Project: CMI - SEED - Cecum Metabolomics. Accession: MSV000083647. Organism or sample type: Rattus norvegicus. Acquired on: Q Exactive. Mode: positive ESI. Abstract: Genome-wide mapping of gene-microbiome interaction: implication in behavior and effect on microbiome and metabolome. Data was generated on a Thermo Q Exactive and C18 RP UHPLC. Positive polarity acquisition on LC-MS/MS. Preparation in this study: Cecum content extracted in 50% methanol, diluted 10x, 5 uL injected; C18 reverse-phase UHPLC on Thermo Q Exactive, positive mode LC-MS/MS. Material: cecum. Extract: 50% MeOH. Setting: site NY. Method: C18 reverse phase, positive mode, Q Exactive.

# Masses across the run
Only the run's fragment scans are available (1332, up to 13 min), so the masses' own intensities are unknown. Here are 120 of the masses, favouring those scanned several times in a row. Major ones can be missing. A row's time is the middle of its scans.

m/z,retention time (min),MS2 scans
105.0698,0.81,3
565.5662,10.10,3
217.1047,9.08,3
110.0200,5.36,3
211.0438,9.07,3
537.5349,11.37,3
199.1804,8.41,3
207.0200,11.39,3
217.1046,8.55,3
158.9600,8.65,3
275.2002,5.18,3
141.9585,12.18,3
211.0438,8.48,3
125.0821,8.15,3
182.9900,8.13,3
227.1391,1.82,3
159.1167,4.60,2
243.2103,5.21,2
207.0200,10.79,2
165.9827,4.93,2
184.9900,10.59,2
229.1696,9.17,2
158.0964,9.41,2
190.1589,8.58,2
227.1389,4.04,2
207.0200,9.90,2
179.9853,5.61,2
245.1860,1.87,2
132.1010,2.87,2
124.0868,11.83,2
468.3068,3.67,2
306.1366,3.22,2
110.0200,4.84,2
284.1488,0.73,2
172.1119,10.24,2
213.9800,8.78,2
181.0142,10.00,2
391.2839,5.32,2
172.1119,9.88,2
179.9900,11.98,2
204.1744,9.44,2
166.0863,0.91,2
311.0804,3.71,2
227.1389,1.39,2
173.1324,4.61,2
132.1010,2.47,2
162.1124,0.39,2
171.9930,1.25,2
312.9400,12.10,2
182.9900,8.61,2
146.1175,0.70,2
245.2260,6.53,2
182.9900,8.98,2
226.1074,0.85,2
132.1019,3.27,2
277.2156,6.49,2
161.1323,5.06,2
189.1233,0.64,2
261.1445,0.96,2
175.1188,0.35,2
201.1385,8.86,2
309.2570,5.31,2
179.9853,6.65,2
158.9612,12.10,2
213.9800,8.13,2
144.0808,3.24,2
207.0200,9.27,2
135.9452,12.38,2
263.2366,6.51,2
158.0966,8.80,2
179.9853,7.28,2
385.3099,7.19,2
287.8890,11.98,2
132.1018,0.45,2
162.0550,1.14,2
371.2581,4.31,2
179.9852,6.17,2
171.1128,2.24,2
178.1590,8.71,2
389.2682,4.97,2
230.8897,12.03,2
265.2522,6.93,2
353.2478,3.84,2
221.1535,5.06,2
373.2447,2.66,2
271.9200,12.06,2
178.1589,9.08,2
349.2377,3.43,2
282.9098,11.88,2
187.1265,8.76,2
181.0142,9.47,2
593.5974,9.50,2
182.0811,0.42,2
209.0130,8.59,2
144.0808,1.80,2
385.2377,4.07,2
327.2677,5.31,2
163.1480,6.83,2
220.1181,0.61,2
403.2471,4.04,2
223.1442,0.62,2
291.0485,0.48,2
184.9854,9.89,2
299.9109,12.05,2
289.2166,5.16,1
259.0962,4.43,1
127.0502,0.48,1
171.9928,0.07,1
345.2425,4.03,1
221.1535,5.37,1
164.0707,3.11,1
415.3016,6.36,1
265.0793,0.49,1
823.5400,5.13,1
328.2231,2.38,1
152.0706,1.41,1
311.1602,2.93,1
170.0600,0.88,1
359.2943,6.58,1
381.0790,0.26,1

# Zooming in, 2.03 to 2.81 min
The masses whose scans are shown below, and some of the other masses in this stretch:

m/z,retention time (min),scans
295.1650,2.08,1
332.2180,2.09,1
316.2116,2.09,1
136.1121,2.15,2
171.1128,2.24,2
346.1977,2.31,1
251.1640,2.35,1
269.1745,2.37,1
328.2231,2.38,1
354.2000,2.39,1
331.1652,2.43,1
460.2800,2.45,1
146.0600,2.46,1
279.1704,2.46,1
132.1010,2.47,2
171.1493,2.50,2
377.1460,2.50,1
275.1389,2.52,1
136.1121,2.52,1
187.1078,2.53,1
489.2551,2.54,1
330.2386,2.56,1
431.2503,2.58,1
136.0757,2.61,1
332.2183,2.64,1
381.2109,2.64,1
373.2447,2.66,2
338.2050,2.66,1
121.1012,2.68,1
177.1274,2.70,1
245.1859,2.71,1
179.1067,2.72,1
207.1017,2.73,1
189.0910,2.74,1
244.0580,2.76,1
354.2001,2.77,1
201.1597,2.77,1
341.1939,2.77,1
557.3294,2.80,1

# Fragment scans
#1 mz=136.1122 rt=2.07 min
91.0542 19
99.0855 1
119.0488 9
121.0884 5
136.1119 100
The ion is C9H14N+. Confidence 1.00.
Fragment ions: 91.0542: C7H7+ (C2H7N lost); 121.0884: C8H11N+•; 136.1119: C9H14N+ (precursor)

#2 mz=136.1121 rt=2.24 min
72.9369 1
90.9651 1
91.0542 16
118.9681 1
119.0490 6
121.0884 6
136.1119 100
The ion is C9H14N+. Confidence 1.00.
Fragment ions: 91.0542: C7H7+ (C2H7N lost); 121.0884: C8H11N+•; 136.1119: C9H14N+ (precursor)

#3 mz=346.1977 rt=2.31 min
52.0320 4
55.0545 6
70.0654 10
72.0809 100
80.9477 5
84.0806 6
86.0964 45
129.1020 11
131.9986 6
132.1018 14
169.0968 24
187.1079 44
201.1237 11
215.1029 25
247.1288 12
Likely formula C15H27N3O6 ([M+H]+, ion C15H28N3O6+). Confidence 0.98.
Fragment ions: 55.0545: C4H7+; 70.0654: C4H8N+; 72.0809: C4H10N+; 84.0806: C5H10N+; 86.0964: C5H12N+; 129.1020: C6H13N2O+; 132.1018: C6H14NO2+; 169.0968: C8H13N2O2+ (C7H15NO4 lost); 187.1079: C8H15N2O3+ (C7H13NO3 lost); 201.1237: C9H17N2O3+ (C6H11NO3 lost); 215.1029: C9H15N2O4+ (C6H13NO2 lost); 247.1288: C10H19N2O5+ (C5H9NO lost)
Candidates for C15H27N3O6 [M+H]+, with the chance of each: Val-Asp-Ile, CCC(C)C(NC(=O)C(CC(=O)O)NC(=O)C(N)C(C)C)C(=O)O 0.09; Val-Asp-Leu, CC(C)CC(NC(=O)C(CC(=O)O)NC(=O)C(N)C(C)C)C(=O)O 0.07; other 0.84

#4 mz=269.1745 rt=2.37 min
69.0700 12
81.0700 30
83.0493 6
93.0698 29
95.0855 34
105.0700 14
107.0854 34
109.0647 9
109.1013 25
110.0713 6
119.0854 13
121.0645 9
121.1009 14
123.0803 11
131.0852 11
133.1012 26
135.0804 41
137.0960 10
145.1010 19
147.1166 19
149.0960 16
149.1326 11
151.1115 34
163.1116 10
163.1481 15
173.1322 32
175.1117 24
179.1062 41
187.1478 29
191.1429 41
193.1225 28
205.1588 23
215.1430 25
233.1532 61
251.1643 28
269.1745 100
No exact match. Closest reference: artemisinin, CC1CCC2C(C)C(=O)OC3OC4(C)CCC1C32OO4 ([M+H]+ 283.1540), shifted by -13.9793 (+H2 -O). So [M+H]+ of C15H24O4. Treat the relationship as a lead only.
Fragment ions: 93.0698: C7H9+ (C8H16O4 lost); 95.0855: C7H11+ (C8H14O4 lost); 105.0700: C8H9+ (C7H16O4 lost); 107.0854: C8H11+ (C7H14O4 lost); 109.0647: C7H9O+ (C8H16O3 lost); 109.1013: C8H13+ (C7H12O4 lost); 119.0854: C9H11+ (C6H14O4 lost); 121.0645: C8H9O+ (C7H16O3 lost); 121.1009: C9H13+ (C6H12O4 lost); 123.0803: C8H11O+ (C7H14O3 lost); 131.0852: C10H11+; 133.1012: C10H13+ (C5H12O4 lost); 135.0804: C9H11O+ (C6H14O3 lost); 145.1010: C11H13+; 147.1166: C11H15+ (C4H10O4 lost); 149.0960: C10H13O+ (C5H12O3 lost); 149.1326: C11H17+ (C4H8O4 lost); 151.1115: C10H15O+ (C5H10O3 lost); 163.1116: C11H15O+ (C4H10O3 lost); 163.1481: C12H19+ (C3H6O4 lost); 173.1322: C13H17+; 175.1117: C12H15O+; 179.1062: C11H15O2+ (C4H10O2 lost); 187.1478: C14H19+; 191.1429: C13H19O+ (C2H6O3 lost); 193.1225: C12H17O2+ (C3H8O2 lost); 205.1588: C14H21O+ (CH2O2 + H2O lost); 215.1430: C15H19O+ (3 H2O lost); 233.1532: C15H21O2+ (2 H2O lost); 251.1643: C15H23O3+ (H2O lost); 269.1745: C15H25O4+ (precursor)

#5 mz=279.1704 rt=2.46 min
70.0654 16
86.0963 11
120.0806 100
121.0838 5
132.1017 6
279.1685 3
Neutral formula C15H22N2O3 ([M+H]+); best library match H-Phe-Leu-OH, SMILES O=C(NC(CC(C)C)C(=O)O)C(N)Cc1ccccc1. Could also be Phenylalanylisoleucine (CCC(C)C(NC(=O)C(N)Cc1ccccc1)C(=O)O). (Organic acids and derivatives > Carboxylic acids and derivatives).
Fragment ions: 70.0654: C4H8N+; 86.0963: C5H12N+ (C10H11NO3 lost); 120.0806: C8H10N+ (C7H13NO3 lost); 132.1017: C6H14NO2+ (C9H9NO lost); 279.1685: C15H23N2O3+ (precursor)

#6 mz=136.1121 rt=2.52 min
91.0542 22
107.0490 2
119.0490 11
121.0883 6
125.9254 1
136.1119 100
The ion is C9H14N+. Confidence 1.00.
Fragment ions: 91.0542: C7H7+ (C2H7N lost); 121.0883: C8H11N+•; 136.1119: C9H14N+ (precursor)

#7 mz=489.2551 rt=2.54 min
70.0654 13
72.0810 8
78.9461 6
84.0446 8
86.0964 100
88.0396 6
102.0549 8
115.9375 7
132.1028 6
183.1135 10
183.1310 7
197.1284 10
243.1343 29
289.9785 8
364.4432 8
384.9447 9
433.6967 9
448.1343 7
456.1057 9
Likely formula C21H36N4O9 ([M+H]+, ion C21H37N4O9+). Confidence 0.73.
Fragment ions: 70.0654: C4H8N+; 72.0810: C4H10N+; 84.0446: C4H6NO+; 86.0964: C5H12N+; 88.0396: C3H6NO2+; 102.0549: C4H8NO2+; 132.1028: C6H14NO2+; 183.1135: C9H15N2O2+; 197.1284: C10H17N2O2+; 243.1343: C11H19N2O4+

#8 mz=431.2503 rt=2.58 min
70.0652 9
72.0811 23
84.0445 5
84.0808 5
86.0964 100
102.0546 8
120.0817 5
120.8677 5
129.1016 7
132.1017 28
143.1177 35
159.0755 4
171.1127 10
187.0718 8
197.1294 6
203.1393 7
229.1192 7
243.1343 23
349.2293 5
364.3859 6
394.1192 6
Likely formula C19H34N4O7 ([M+H]+, ion C19H35N4O7+). Confidence 0.98. Likely class: Polypeptides.
Fragment ions: 70.0652: C4H8N+; 72.0811: C4H10N+; 84.0445: C4H6NO+; 84.0808: C5H10N+; 86.0964: C5H12N+; 102.0546: C4H8NO2+; 129.1016: C6H13N2O+; 132.1017: C6H14NO2+; 143.1177: C7H15N2O+; 159.0755: C6H11N2O3+; 171.1127: C8H15N2O2+; 187.0718: C7H11N2O4+; 203.1393: C9H19N2O3+; 243.1343: C11H19N2O4+ (C8H16N2O3 lost)

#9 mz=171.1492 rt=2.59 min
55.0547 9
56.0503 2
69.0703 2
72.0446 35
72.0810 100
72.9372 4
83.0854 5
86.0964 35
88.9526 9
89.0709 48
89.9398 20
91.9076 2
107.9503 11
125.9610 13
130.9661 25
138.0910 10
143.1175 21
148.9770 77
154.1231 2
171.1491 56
Likely formula C9H18N2O ([M+H]+, ion C9H19N2O+). Confidence 0.95.
Fragment ions: 55.0547: C4H7+ (C5H12N2O lost); 72.0446: C3H6NO+ (C6H13N lost); 72.0810: C4H10N+ (C5H9NO lost); 83.0854: C6H11+ (C3H8N2O lost); 86.0964: C5H12N+ (C4H7NO lost); 89.0709: C3H9N2O+ (C6H10 lost); 143.1175: C7H15N2O+ (C2H4 lost); 171.1491: C9H19N2O+ (precursor)
Candidates for C9H18N2O [M+H]+, with the chance of each: 3-Cyclohexyl-1,1-dimethylurea, CN(C)C(=O)NC1CCCCC1 0.11; other 0.89

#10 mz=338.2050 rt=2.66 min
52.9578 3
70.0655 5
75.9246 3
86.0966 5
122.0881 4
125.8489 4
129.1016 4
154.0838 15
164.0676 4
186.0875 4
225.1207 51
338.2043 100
Likely formula C15H29N3O4 ([M+Na]+, ion C15H29N3NaO4+). Confidence 0.94.
Fragment ions: 70.0655: C4H8N+; 86.0966: C5H12N+; 129.1016: C6H13N2O+; 154.0838: C6H13NNaO2+ (C9H16N2O2 lost); 164.0676: C7H11NNaO2+ (C8H18N2O2 lost); 186.0875: C7H12N3O3+ (C8H17NaO lost); 225.1207: C9H18N2NaO3+ (C6H11NO lost); 338.2043: C15H29N3NaO4+ (precursor)

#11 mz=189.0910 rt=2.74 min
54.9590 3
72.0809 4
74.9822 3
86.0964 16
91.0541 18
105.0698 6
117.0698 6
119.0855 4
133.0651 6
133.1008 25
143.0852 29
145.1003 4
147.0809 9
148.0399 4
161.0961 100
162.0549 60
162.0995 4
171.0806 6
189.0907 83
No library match. No confident formula. Losses from the precursor: CO to 161.0961, CH2O2 to 143.0852. Fragments with one fitting formula: 143.0852 C11H11+, 133.1008 C10H13+, 117.0698 C9H9+, 105.0698 C8H9+, 91.0541 C7H7+, 86.0964 C5H12N+.

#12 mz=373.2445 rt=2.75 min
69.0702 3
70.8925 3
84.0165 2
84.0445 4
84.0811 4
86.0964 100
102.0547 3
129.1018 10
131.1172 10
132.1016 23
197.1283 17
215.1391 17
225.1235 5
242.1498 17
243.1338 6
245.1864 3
[M+H]+ of C17H32N4O5; a weak lead is Gln-Leu-Ile, CCC(C)C(NC(=O)C(CC(C)C)NC(=O)C(N)CCC(N)=O)C(=O)O or something close to it. Confidence 0.51.
Fragment ions: 84.0811: C5H10N+; 86.0964: C5H12N+; 129.1018: C6H13N2O+; 131.1172: C6H15N2O+; 132.1016: C6H14NO2+; 197.1283: C10H17N2O2+ (C7H16N2O3 lost); 215.1391: C10H19N2O3+ (C7H14N2O2 lost); 225.1235: C11H17N2O3+ (C6H16N2O2 lost); 242.1498: C11H20N3O3+ (C6H13NO2 lost); 243.1338: C11H19N2O4+ (C6H14N2O lost)

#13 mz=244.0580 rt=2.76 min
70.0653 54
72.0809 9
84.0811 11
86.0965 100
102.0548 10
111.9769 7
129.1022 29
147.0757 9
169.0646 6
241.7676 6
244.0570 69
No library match. Ranked ion formulas (unconfirmed): C6H15NO7P+, score 0.46. Fragments with one fitting formula: 102.0548 C4H8NO2+, 86.0965 C5H12N+, 84.0811 C5H10N+, 72.0809 C4H10N+, 70.0653 C4H8N+.

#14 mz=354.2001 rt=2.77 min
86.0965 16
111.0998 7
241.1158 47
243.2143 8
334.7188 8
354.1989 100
Tentative composition C15H29N3NaO5+. Confidence 0.84.
Fragment ions: 86.0965: C5H12N+; 241.1158: C9H18N2NaO4+ (C6H11NO lost); 354.1989: C15H29N3NaO5+ (precursor)
Candidates for C15H29N3O5 [M+Na]+, with the chance of each: CCC(C)C(N)C(=O)NC(CC(=O)O)C(=O)NCC(C)C(C)O (in silico) 0.09; Ile-Val-Thr, CCC(C)C(N)C(=O)NC(C(=O)NC(C(=O)O)C(C)O)C(C)C 0.07; CCCC(NC(=O)C(N)CC(C)C)C(=O)NC(C(=O)O)C(C)O (in silico) 0.03; other 0.81

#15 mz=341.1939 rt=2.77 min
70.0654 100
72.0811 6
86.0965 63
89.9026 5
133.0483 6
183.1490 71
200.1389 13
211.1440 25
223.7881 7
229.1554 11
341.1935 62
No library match. No confident formula. Fragments with one fitting formula: 86.0965 C5H12N+, 72.0811 C4H10N+, 70.0654 C4H8N+.

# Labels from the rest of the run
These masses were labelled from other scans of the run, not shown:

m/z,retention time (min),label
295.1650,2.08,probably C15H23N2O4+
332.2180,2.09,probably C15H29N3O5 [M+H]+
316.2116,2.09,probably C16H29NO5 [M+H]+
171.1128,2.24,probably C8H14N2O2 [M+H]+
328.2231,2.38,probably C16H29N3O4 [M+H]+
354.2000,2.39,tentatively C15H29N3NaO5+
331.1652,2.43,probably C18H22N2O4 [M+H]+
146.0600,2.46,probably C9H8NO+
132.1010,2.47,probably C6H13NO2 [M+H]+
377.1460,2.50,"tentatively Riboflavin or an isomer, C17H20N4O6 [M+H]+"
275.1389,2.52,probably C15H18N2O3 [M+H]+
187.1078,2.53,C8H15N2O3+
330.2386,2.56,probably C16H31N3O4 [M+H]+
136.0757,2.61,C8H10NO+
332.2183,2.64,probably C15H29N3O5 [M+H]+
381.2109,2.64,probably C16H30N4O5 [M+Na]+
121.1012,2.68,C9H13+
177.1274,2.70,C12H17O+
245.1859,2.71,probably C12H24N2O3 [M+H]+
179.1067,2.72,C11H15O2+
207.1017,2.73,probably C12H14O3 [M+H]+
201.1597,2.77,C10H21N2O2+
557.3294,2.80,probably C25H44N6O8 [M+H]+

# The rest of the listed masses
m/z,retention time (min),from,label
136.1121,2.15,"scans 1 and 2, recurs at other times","C9H14N+ (perhaps background, or a peak's tail)"
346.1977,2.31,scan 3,probably C15H27N3O6 [M+H]+
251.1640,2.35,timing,probably [M+H-H2O]+ of the molecule that gives 269.1745 (C15H24O4)
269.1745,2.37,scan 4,probably C15H24O4 [M+H]+
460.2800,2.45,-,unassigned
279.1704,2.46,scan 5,"putatively H-Phe-Leu-OH or an isomer, C15H22N2O3 [M+H]+"
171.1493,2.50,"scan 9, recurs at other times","probably C9H18N2O [M+H]+ (perhaps background, or a peak's tail)"
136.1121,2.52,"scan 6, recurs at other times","C9H14N+ (perhaps background, or a peak's tail)"
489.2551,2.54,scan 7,probably C21H36N4O9 [M+H]+
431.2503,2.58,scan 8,probably C19H34N4O7 [M+H]+
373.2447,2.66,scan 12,"tentatively Gln-Leu-Ile or an isomer, C17H32N4O5 [M+H]+"
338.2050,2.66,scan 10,probably C15H29N3O4 [M+Na]+
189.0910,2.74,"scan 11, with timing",probably [M+H-H2O]+ of the molecule that gives 207.1017 (C12H14O3)
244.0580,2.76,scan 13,unassigned
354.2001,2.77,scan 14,tentatively C15H29N3NaO5+
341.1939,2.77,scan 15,unassigned

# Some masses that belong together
- At 2.37 min, 2 masses probably come from one molecule, C15H24O4: 269.1745 [M+H]+ and 251.1640 [M+H-H2O]+.
- At 2.73 min, 2 masses probably come from one molecule, C12H14O3: 207.1017 [M+H]+ and 189.0910 [M+H-H2O]+.